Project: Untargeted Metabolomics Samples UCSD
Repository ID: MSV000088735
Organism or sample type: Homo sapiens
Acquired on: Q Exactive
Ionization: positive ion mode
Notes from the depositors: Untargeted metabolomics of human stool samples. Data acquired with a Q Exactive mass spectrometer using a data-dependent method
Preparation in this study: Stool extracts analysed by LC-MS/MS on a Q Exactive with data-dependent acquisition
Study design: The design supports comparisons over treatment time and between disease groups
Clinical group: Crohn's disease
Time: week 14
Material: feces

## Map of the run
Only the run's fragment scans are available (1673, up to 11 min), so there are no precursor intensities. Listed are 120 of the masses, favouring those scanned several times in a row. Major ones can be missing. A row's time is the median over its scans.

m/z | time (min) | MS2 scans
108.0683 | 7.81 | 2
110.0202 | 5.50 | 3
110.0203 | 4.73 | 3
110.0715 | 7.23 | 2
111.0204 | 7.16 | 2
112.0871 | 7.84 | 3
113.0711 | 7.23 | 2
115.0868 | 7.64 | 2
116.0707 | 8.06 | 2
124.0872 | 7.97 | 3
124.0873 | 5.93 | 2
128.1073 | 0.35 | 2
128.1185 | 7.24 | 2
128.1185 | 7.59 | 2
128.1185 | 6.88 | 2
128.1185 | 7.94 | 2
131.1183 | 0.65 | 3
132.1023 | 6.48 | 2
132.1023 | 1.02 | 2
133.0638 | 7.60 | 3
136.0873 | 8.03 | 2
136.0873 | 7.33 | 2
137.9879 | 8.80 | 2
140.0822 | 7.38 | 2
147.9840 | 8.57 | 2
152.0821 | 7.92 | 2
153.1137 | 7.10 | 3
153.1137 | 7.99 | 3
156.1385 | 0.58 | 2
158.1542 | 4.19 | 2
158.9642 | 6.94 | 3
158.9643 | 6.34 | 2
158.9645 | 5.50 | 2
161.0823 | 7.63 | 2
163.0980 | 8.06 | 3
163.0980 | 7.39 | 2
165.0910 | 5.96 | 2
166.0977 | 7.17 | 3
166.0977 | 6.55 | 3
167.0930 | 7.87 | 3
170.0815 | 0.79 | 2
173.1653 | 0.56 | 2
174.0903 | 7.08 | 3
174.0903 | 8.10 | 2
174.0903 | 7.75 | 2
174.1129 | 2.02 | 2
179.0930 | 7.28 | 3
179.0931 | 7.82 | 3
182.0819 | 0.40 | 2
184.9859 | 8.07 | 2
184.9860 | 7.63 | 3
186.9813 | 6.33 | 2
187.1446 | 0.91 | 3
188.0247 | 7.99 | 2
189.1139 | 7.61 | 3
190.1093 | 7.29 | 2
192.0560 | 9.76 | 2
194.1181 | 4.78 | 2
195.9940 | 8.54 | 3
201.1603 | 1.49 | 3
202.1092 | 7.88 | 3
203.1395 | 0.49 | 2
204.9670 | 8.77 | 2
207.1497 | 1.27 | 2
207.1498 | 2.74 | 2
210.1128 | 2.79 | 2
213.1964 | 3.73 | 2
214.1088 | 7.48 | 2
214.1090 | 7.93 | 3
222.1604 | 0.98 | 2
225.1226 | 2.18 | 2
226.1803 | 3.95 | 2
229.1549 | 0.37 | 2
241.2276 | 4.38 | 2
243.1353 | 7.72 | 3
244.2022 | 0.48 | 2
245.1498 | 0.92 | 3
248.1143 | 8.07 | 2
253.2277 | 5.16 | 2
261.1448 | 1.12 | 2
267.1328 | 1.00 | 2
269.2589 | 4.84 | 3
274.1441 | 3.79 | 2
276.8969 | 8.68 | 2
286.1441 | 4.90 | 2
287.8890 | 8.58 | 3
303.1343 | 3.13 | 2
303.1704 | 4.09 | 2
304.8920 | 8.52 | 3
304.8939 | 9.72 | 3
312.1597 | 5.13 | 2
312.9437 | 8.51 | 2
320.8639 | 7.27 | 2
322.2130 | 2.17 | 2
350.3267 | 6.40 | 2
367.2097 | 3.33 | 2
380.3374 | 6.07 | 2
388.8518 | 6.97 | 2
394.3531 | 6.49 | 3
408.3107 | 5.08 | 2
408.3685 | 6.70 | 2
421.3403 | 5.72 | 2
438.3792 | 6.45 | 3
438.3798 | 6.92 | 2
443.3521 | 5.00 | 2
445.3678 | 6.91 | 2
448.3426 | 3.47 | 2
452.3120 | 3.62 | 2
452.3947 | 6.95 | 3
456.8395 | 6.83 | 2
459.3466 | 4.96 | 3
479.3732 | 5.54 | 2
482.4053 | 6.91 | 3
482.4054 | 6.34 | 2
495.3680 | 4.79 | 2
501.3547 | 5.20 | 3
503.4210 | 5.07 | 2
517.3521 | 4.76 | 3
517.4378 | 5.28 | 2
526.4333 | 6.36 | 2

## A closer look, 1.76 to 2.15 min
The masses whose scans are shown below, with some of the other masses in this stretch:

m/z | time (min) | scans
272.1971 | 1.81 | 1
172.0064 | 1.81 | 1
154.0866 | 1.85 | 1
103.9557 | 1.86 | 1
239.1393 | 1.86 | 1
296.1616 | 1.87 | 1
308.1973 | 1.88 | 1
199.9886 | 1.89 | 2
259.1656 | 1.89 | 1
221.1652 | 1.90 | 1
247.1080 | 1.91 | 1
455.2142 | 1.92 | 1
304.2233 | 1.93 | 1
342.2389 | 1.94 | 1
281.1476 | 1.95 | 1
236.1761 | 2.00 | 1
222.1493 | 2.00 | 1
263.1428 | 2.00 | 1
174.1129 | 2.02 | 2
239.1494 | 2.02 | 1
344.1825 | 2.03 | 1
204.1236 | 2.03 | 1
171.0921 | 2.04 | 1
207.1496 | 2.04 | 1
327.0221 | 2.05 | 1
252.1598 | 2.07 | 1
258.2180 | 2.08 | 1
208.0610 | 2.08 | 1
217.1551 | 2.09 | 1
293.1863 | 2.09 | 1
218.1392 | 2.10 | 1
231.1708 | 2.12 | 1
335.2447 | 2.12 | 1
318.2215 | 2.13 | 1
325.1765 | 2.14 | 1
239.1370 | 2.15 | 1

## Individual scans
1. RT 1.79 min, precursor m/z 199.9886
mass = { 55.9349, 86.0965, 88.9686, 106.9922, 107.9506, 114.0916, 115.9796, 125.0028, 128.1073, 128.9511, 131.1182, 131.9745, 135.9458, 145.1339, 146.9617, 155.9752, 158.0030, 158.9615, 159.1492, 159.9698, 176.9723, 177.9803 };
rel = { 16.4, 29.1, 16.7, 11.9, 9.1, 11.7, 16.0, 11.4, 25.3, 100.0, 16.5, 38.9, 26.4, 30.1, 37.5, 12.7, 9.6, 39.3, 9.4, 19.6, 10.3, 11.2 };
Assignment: Likely inorganic or metal-containing ion. Estimated probability 0.80.

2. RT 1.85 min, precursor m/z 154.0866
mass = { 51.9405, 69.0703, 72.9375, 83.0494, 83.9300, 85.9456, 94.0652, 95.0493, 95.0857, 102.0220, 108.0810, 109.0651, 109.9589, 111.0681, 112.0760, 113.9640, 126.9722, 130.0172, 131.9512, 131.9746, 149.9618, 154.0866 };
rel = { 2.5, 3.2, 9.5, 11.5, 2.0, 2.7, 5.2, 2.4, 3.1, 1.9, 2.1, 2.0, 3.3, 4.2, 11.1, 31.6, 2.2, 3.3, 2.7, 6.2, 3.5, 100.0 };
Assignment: Best ion formula, uncertain: C8H12NO2+. The call may need more than this one scan.

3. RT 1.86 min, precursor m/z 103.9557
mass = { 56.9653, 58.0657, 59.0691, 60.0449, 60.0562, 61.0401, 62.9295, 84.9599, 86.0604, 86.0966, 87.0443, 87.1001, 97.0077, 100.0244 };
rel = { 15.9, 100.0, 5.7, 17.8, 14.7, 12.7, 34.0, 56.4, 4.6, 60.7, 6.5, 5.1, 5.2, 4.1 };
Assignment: No confident match or formula.

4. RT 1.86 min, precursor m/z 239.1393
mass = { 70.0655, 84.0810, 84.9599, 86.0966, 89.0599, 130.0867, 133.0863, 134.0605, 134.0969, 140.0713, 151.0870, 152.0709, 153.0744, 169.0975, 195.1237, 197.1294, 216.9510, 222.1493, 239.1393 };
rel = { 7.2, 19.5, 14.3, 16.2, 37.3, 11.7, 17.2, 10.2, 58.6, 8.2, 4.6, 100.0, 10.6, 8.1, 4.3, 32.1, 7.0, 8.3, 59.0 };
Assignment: Composition C12H19N2O3+; not identified further. Estimated probability 0.93.
Fragment ions:
- 239.1393 = precursor
- 197.1294 = C10H17N2O2+ (C2H2O lost)
- 169.0975 = C8H13N2O2+ (C4H6O lost)
- 152.0709 = C8H10NO2+ (C4H9NO lost)
- 151.0870 = C8H11N2O+ (C4H8O2 lost)
- 140.0713 = C7H10NO2+ (C5H9NO lost)
- 134.0969 = C9H12N+
- 134.0605 = C8H8NO+
- 130.0867 = C6H12NO2+
- 86.0966 = C5H12N+
- 84.0810 = C5H10N+
- 70.0655 = C4H8N+
Chance of each structure for C12H18N2O3 [M+H]+:
- CC(=O)NC(CCCCn1cccc1)C(=O)O (in silico): 13%
- CCCC(=O)NCc1c(O)c(=O)cc(C)n1C: 5%
- not listed: 82%

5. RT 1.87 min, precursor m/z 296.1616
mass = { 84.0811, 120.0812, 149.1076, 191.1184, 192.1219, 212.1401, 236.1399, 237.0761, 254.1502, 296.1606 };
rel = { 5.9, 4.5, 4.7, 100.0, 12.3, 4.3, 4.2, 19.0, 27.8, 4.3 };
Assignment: Best ion formula, uncertain: C14H22N3O4+. Estimated probability 0.66.
Fragment ions:
- 296.1606 = precursor
- 254.1502 = C12H20N3O3+ (C2H2O lost)
- 236.1399 = C12H18N3O2+ (C2H4O2 lost)
- 212.1401 = C10H18N3O2+ (C4H4O2 lost)
- 191.1184 = C11H15N2O+
- 149.1076 = C9H13N2+
- 120.0812 = C8H10N+
- 84.0811 = C5H10N+
Chance of each structure for C14H18N2O4 [M+NH4]+:
- 2-(2-acetamidopropanoylamino)-3-phenylpropanoic acid, CC(=O)NC(C)C(=O)NC(Cc1ccccc1)C(=O)O: 15%
- not listed: 85%

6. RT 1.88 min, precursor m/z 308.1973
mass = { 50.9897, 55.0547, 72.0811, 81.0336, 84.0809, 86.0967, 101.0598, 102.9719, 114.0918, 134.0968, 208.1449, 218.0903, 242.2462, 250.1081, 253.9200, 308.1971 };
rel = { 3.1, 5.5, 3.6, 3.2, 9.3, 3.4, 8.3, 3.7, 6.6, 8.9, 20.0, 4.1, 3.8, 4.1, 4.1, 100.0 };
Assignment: Ion C16H26N3O3+, likely [M+H]+ of C16H25N3O3; structure open. Estimated probability 0.83.
Fragment ions:
- 308.1971 = precursor
- 208.1449 = C11H18N3O+
- 134.0968 = C9H12N+
- 114.0918 = C6H12NO+
- 101.0598 = C5H9O2+
- 86.0967 = C5H12N+
- 84.0809 = C5H10N+
- 81.0336 = C5H5O+
- 72.0811 = C4H10N+
- 55.0547 = C4H7+

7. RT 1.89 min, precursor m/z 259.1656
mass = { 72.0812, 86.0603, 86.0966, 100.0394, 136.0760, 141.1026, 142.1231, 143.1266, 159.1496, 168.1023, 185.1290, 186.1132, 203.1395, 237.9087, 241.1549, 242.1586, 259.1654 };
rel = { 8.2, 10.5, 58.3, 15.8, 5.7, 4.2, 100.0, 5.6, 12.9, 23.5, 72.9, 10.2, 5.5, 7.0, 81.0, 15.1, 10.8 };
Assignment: Composition C12H23N2O4+; not identified further. Estimated probability 1.00. Likely class: Carboxylic acids and derivatives.
Fragment ions:
- 259.1654 = precursor
- 241.1549 = C12H21N2O3+ (H2O lost)
- 203.1395 = C9H19N2O3+ (C3H4O lost)
- 186.1132 = C9H16NO3+ (C3H7NO lost)
- 185.1290 = C9H17N2O2+ (C3H6O2 lost)
- 168.1023 = C9H14NO2+ (C3H9NO2 lost)
- 159.1496 = C8H19N2O+
- 142.1231 = C8H16NO+
- 141.1026 = C7H13N2O+
- 136.0760 = C8H10NO+
- 100.0394 = C4H6NO2+
- 86.0966 = C5H12N+
- 86.0603 = C4H8NO+
- 72.0812 = C4H10N+

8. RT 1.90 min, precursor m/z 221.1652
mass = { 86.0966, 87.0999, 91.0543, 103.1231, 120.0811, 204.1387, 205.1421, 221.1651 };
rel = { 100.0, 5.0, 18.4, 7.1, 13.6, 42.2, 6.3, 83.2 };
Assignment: Ion C13H21N2O+, likely [M+H]+ of C13H20N2O; structure open. Estimated probability 0.99.
Fragment ions:
- 221.1651 = precursor
- 204.1387 = C13H18NO+ (NH3 lost)
- 120.0811 = C8H10N+
- 103.1231 = C5H15N2+
- 91.0543 = C7H7+
- 86.0966 = C5H12N+
Chance of each structure for C13H20N2O [M+H]+:
- N-(5-aminopentyl)-2-phenylacetamide, NCCCCCNC(=O)Cc1ccccc1 (in silico): 23%
- not listed: 77%

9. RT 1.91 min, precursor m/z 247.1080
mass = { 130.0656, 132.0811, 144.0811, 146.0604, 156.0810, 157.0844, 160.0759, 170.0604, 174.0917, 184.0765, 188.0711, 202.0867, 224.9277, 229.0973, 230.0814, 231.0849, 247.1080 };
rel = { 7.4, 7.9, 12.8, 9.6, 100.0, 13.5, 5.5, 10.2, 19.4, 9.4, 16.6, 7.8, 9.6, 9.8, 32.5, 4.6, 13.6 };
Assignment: Ion C13H15N2O3+, likely [M+H]+ of C13H14N2O3; structure open. Estimated probability 0.94.
Fragment ions:
- 247.1080 = precursor
- 230.0814 = C13H12NO3+ (NH3 lost)
- 229.0973 = C13H13N2O2+ (H2O lost)
- 202.0867 = C12H12NO2+ (CH3NO lost)
- 188.0711 = C11H10NO2+ (C2H5NO lost)
- 184.0765 = C12H10NO+ (CH5NO2 lost)
- 174.0917 = C11H12NO+ (C2H3NO2 lost)
- 170.0604 = C11H8NO+ (C2H7NO2 lost)
- 160.0759 = C10H10NO+ (C3H5NO2 lost)
- 156.0810 = C11H10N+ (C2H5NO3 lost)
- 146.0604 = C9H8NO+
- 144.0811 = C10H10N+
- 132.0811 = C9H10N+
- 130.0656 = C9H8N+
Chance of each structure for C13H14N2O3 [M+H]+:
- O=C(O)C1Cc2c([nH]c3ccccc23)C(CO)N1: 43%
- 2-amino-5-(1H-indol-3-yl)-4-oxopentanoic acid, NC(CC(=O)Cc1c[nH]c2ccccc12)C(=O)O: 4%
- not listed: 53%

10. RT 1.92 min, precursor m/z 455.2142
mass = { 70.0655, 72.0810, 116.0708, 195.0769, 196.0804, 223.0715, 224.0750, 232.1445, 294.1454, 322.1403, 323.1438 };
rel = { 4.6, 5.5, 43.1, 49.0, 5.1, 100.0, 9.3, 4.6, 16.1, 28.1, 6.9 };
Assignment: Best ion formula, uncertain: C20H31N4O8+. This ion alone may not settle the call. Estimated probability 0.61.
Fragment ions:
- 322.1403 = C15H20N3O5+
- 294.1454 = C14H20N3O4+
- 232.1445 = C13H18N3O+
- 223.0715 = C10H11N2O4+
- 195.0769 = C9H11N2O3+
- 116.0708 = C5H10NO2+
- 72.0810 = C4H10N+
- 70.0655 = C4H8N+

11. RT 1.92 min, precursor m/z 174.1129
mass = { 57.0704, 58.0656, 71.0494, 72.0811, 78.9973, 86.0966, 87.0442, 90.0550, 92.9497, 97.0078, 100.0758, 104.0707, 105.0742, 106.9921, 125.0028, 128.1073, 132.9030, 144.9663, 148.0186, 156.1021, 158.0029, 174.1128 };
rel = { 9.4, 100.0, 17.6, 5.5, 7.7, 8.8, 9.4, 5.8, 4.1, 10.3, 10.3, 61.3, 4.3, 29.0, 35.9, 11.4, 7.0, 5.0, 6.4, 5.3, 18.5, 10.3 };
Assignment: Ion C8H16NO3+, likely [M+H]+ of C8H15NO3; structure open. Estimated probability 0.97.
Fragment ions:
- 174.1128 = precursor
- 156.1021 = C8H14NO2+ (H2O lost)
- 128.1073 = C7H14NO+ (CH2O2 lost)
- 104.0707 = C4H10NO2+ (C4H6O lost)
- 100.0758 = C5H10NO+ (C3H6O2 lost)
- 90.0550 = C3H8NO2+ (C5H8O lost)
- 87.0442 = C4H7O2+ (C4H9NO lost)
- 86.0966 = C5H12N+ (C3H4O3 lost)
- 72.0811 = C4H10N+
- 71.0494 = C4H7O+
- 58.0656 = C3H8N+
- 57.0704 = C4H9+

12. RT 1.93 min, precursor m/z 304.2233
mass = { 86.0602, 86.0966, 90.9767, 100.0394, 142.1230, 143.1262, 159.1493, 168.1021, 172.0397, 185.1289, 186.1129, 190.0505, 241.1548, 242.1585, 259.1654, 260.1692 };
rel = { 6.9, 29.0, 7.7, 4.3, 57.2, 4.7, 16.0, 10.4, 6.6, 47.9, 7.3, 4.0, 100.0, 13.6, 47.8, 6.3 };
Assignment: Ion C14H30N3O4+, likely [M+NH4]+ of C14H26N2O4; structure open. Estimated probability 0.89.
Fragment ions:
- 259.1654 = C12H23N2O4+ (C2H7N lost)
- 241.1548 = C12H21N2O3+
- 186.1129 = C9H16NO3+
- 185.1289 = C9H17N2O2+
- 159.1493 = C8H19N2O+
- 142.1230 = C8H16NO+
- 100.0394 = C4H6NO2+
- 86.0966 = C5H12N+
- 86.0602 = C4H8NO+

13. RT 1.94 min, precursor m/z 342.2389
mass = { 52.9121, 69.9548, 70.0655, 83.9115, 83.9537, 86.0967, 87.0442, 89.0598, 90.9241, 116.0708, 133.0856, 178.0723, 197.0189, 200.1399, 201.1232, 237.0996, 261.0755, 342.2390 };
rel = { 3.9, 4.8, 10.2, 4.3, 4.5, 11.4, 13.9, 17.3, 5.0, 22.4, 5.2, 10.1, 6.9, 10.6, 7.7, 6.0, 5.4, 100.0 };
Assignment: Best ion formula, uncertain: C17H32N3O4+. Estimated probability 0.74.
Fragment ions:
- 342.2390 = precursor
- 201.1232 = C9H17N2O3+
- 200.1399 = C9H18N3O2+
- 116.0708 = C5H10NO2+
- 87.0442 = C4H7O2+
- 86.0967 = C5H12N+
- 70.0655 = C4H8N+
Chance of each structure for C17H31N3O4 [M+H]+:
- Ile-Leu-Pro, CCC(C)C(N)C(=O)NC(CC(C)C)C(=O)N1CCCC1C(=O)O: 13%
- Leu-Leu-Pro, CC(C)CC(N)C(=O)NC(CC(C)C)C(=O)N1CCCC1C(=O)O: 11%
- Leu-Ile-Pro, CCC(C)C(NC(=O)C(N)CC(C)C)C(=O)N1CCCC1C(=O)O: 8%
- Ile-Ile-Pro, CCC(C)C(N)C(=O)NC(C(=O)N1CCCC1C(=O)O)C(C)CC: 7%
- not listed: 61%

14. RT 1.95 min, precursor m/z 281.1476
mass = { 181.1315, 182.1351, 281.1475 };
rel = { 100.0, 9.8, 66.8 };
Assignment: Ion C12H22N2NaO4+, likely [M+Na]+ of C12H22N2O4; structure open. Estimated probability 0.79.
Fragment ions:
- 281.1475 = precursor
- 181.1315 = C8H18N2NaO+
Chance of each structure for C12H22N2O4 [M+Na]+:
- CC(=O)NCCCCCCNC(=O)CCC(=O)O (in silico): 12%
- 4-(2-octanoylhydrazinyl)-4-oxobutanoic acid, CCCCCCCC(=O)NNC(=O)CCC(=O)O: 4%
- CCC(=O)NCCCCCNC(=O)CCC(=O)O (in silico): 3%
- not listed: 81%

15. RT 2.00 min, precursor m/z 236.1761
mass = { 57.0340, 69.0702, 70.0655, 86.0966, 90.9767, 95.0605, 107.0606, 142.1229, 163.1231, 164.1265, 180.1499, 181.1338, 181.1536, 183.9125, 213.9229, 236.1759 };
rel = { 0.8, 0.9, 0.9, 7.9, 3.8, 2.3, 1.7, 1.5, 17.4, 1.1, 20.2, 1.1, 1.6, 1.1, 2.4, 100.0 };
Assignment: Ion C13H22N3O+, likely [M+H]+ of C13H21N3O; structure open. Estimated probability 0.82.
Fragment ions:
- 236.1759 = precursor
- 181.1338 = C10H17N2O+ (C3H5N lost)
- 180.1499 = C10H18N3+ (C3H4O lost)
- 163.1231 = C10H15N2+ (C3H7NO lost)
- 142.1229 = C8H16NO+ (C5H6N2 lost)
- 107.0606 = C6H7N2+
- 95.0605 = C5H7N2+
- 86.0966 = C5H12N+
- 70.0655 = C4H8N+
- 69.0702 = C5H9+
- 57.0340 = C3H5O+

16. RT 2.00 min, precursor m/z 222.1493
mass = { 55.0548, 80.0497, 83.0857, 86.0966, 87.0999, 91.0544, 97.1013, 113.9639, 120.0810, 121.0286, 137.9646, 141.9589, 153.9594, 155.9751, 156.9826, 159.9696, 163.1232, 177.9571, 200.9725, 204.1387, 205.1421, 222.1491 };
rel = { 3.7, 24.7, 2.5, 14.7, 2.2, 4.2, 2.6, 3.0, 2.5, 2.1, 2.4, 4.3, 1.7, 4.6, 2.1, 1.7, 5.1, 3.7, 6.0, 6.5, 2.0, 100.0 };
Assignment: Tentatively 8-pyridin-1-ium-1-yloctanoic acid, O=C(O)CCCCCCC[n+]1ccccc1 (C13H20NO2, [M]+). Estimated probability 0.69.
Fragment ions:
- 222.1491 = precursor
- 204.1387 = C13H18NO+ (H2O lost)
- 121.0286 = C7H5O2+
- 120.0810 = C8H10N+
- 97.1013 = C7H13+
- 91.0544 = C7H7+
- 86.0966 = C5H12N+
- 83.0857 = C6H11+
- 80.0497 = C5H6N+
- 55.0548 = C4H7+
Chance of each structure for C13H20NO2 [M]+:
- 8-pyridin-1-ium-1-yloctanoic acid, O=C(O)CCCCCCC[n+]1ccccc1: 69%
- not listed: 31%

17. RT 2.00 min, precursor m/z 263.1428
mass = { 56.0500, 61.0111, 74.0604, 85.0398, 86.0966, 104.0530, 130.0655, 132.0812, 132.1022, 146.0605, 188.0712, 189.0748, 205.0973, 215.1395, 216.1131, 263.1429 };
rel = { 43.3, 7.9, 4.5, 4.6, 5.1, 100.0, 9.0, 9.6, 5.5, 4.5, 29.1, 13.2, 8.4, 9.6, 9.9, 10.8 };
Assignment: Ion C11H23N2O3S+, likely [M+H]+ of C11H22N2O3S; structure open. Estimated probability 0.92.
Fragment ions:
- 263.1429 = precursor
- 215.1395 = C10H19N2O3+ (CH4S lost)
- 132.1022 = C6H14NO2+
- 132.0812 = C9H10N+
- 130.0655 = C9H8N+
- 104.0530 = C4H10NS+
- 86.0966 = C5H12N+
- 85.0398 = C3H5N2O+
- 74.0604 = C3H8NO+
- 61.0111 = C2H5S+
- 56.0500 = C3H6N+

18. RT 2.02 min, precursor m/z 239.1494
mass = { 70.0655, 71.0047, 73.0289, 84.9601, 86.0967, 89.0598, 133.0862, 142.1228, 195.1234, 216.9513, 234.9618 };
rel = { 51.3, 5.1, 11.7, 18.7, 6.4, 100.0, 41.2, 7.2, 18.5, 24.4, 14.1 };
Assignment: Low-mass fragments fit 142.1228 C8H16NO+, 133.0862 C6H13O3+, 89.0598 C4H9O2+, 86.0967 C5H12N+, 70.0655 C4H8N+. Often a marker: 133.0862 (polyethylene glycol unit), 89.0598 (polyethylene glycol unit), 70.0655 (proline immonium); isomers are possible.

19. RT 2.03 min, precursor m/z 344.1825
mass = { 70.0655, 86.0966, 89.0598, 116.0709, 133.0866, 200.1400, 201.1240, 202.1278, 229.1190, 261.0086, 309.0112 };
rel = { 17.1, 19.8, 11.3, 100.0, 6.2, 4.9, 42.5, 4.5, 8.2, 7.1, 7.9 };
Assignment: Tentatively Asp-Ile-Pro, CCC(C)C(NC(=O)C(N)CC(=O)O)C(=O)N1CCCC1C(=O)O or a related isomer (C15H25N3O6, [M+H]+). Estimated probability 0.56.
Fragment ions:
- 229.1190 = C10H17N2O4+
- 201.1240 = C9H17N2O3+
- 200.1400 = C9H18N3O2+
- 133.0866 = C6H13O3+
- 116.0709 = C5H10NO2+
- 89.0598 = C4H9O2+
- 86.0966 = C5H12N+
- 70.0655 = C4H8N+

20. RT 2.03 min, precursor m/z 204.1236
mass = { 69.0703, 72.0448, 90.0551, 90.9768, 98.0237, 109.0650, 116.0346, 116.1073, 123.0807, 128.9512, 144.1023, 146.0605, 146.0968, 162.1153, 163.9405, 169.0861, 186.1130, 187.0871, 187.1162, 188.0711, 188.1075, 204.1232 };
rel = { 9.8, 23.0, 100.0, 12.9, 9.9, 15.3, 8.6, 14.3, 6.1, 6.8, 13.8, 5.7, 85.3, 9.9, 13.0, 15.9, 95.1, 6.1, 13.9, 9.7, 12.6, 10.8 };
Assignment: Composition C9H18NO4+; not identified further. Estimated probability 0.96.
Fragment ions:
- 204.1232 = precursor
- 186.1130 = C9H16NO3+ (H2O lost)
- 169.0861 = C9H13O3+ (H2O + NH3 lost)
- 144.1023 = C7H14NO2+ (C2H4O2 lost)
- 123.0807 = C8H11O+
- 116.1073 = C6H14NO+ (C3H4O3 lost)
- 116.0346 = C4H6NO3+ (C5H12O lost)
- 109.0650 = C7H9O+
- 98.0237 = C4H4NO2+
- 90.0551 = C3H8NO2+
- 72.0448 = C3H6NO+
- 69.0703 = C5H9+

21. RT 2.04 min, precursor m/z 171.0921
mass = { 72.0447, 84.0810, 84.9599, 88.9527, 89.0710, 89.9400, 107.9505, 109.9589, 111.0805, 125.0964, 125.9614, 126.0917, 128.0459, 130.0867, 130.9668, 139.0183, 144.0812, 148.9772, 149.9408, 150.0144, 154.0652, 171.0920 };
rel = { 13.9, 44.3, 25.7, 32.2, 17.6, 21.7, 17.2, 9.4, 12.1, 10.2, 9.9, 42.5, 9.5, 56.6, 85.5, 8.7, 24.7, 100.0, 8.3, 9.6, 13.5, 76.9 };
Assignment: Best ion formula, uncertain: C11H11N2+. The call may need more than this one scan. Some main peaks are unassigned, so the spectrum may be mixed.

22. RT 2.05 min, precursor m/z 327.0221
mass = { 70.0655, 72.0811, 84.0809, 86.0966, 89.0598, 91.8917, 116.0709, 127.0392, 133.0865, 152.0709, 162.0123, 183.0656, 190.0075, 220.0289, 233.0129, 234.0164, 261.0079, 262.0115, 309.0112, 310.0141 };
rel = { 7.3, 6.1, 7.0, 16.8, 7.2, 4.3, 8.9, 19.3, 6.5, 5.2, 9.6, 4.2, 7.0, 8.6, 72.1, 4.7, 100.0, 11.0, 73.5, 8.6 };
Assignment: [M+H]+ of C11H10N4O4S2, probably Hirudonucleodisulfide b, CSc1c(C(O)CO)sc2nc3[nH]c(=O)[nH]c(=O)c3nc12. Estimated probability 0.72.
Fragment ions:
- 309.0112 = C11H9N4O3S2+ (H2O lost)
- 233.0129 = C9H5N4O2S+ (C2H6O2S lost)
- 162.0123 = C7H4N3S+
- 152.0709 = C8H10NO2+
- 127.0392 = C6H7O3+
Chance of each structure for C11H10N4O4S2 [M+H]+:
- Hirudonucleodisulfide b, CSc1c(C(O)CO)sc2nc3[nH]c(=O)[nH]c(=O)c3nc12: 72%
- not listed: 28%

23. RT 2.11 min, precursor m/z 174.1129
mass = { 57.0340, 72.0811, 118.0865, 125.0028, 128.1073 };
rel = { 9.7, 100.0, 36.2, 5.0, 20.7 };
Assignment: Ion C8H16NO3+, likely [M+H]+ of C8H15NO3; structure open. Estimated probability 0.99.
Fragment ions:
- 128.1073 = C7H14NO+ (CH2O2 lost)
- 118.0865 = C5H12NO2+ (C3H4O lost)
- 72.0811 = C4H10N+
- 57.0340 = C3H5O+
Chance of each structure for C8H15NO3 [M+H]+:
- 3-methyl-2-(propanoylamino)butanoic acid, CCC(=O)NC(C(=O)O)C(C)C: 31%
- 2-(propanoylamino)pentanoic acid, CCCC(NC(=O)CC)C(=O)O: 8%
- not listed: 61%

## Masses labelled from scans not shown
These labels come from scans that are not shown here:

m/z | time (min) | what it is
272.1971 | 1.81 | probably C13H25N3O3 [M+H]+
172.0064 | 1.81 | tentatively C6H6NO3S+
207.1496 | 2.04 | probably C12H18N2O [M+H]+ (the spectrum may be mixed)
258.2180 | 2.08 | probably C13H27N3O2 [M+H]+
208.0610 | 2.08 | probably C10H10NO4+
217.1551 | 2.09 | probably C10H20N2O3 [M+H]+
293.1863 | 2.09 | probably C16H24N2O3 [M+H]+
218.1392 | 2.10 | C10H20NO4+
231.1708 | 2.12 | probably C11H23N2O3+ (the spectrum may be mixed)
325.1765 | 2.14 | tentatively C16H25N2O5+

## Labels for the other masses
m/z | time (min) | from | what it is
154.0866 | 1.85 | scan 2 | tentatively C8H12NO2+
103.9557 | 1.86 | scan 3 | unknown
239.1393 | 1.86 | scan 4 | C12H19N2O3+
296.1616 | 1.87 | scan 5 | tentatively C14H22N3O4+
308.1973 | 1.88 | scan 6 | probably C16H25N3O3 [M+H]+
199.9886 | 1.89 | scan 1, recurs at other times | probably an inorganic or metal-containing ion (perhaps background, or a peak's tail)
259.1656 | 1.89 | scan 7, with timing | probably [M+H]+ of the molecule that gives 281.1476 (C12H22N2O4)
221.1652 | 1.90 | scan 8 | probably C13H20N2O [M+H]+
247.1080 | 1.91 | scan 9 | probably C13H14N2O3 [M+H]+
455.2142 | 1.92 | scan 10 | tentatively C20H31N4O8+
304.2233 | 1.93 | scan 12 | probably C14H26N2O4 [M+NH4]+
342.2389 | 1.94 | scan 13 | tentatively C17H32N3O4+
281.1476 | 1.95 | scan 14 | probably C12H22N2O4 [M+Na]+
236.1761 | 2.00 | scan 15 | probably C13H21N3O [M+H]+
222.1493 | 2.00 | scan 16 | tentatively 8-pyridin-1-ium-1-yloctanoic acid, C13H20NO2 [M]+
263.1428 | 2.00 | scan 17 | probably C11H22N2O3S [M+H]+
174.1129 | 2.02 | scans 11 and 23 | probably C8H15NO3 [M+H]+
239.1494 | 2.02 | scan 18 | unknown
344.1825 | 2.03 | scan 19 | tentatively Asp-Ile-Pro or an isomer, C15H25N3O6 [M+H]+
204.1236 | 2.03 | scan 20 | C9H18NO4+
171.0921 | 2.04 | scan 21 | tentatively C11H11N2+ (the spectrum may be mixed)
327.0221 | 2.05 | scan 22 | likely Hirudonucleodisulfide b, C11H10N4O4S2 [M+H]+
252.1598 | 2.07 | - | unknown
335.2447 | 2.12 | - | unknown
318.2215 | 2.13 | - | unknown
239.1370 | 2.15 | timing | probably [M+Na]+ of the molecule that gives 217.1551 (C10H20N2O3)

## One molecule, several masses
- At 1.95 min, 2 masses probably come from one molecule, C12H22N2O4: 281.1476 [M+Na]+ and 259.1656 [M+H]+.
- At 2.09 min, 2 masses probably come from one molecule, C10H20N2O3: 217.1551 [M+H]+ and 239.1370 [M+Na]+.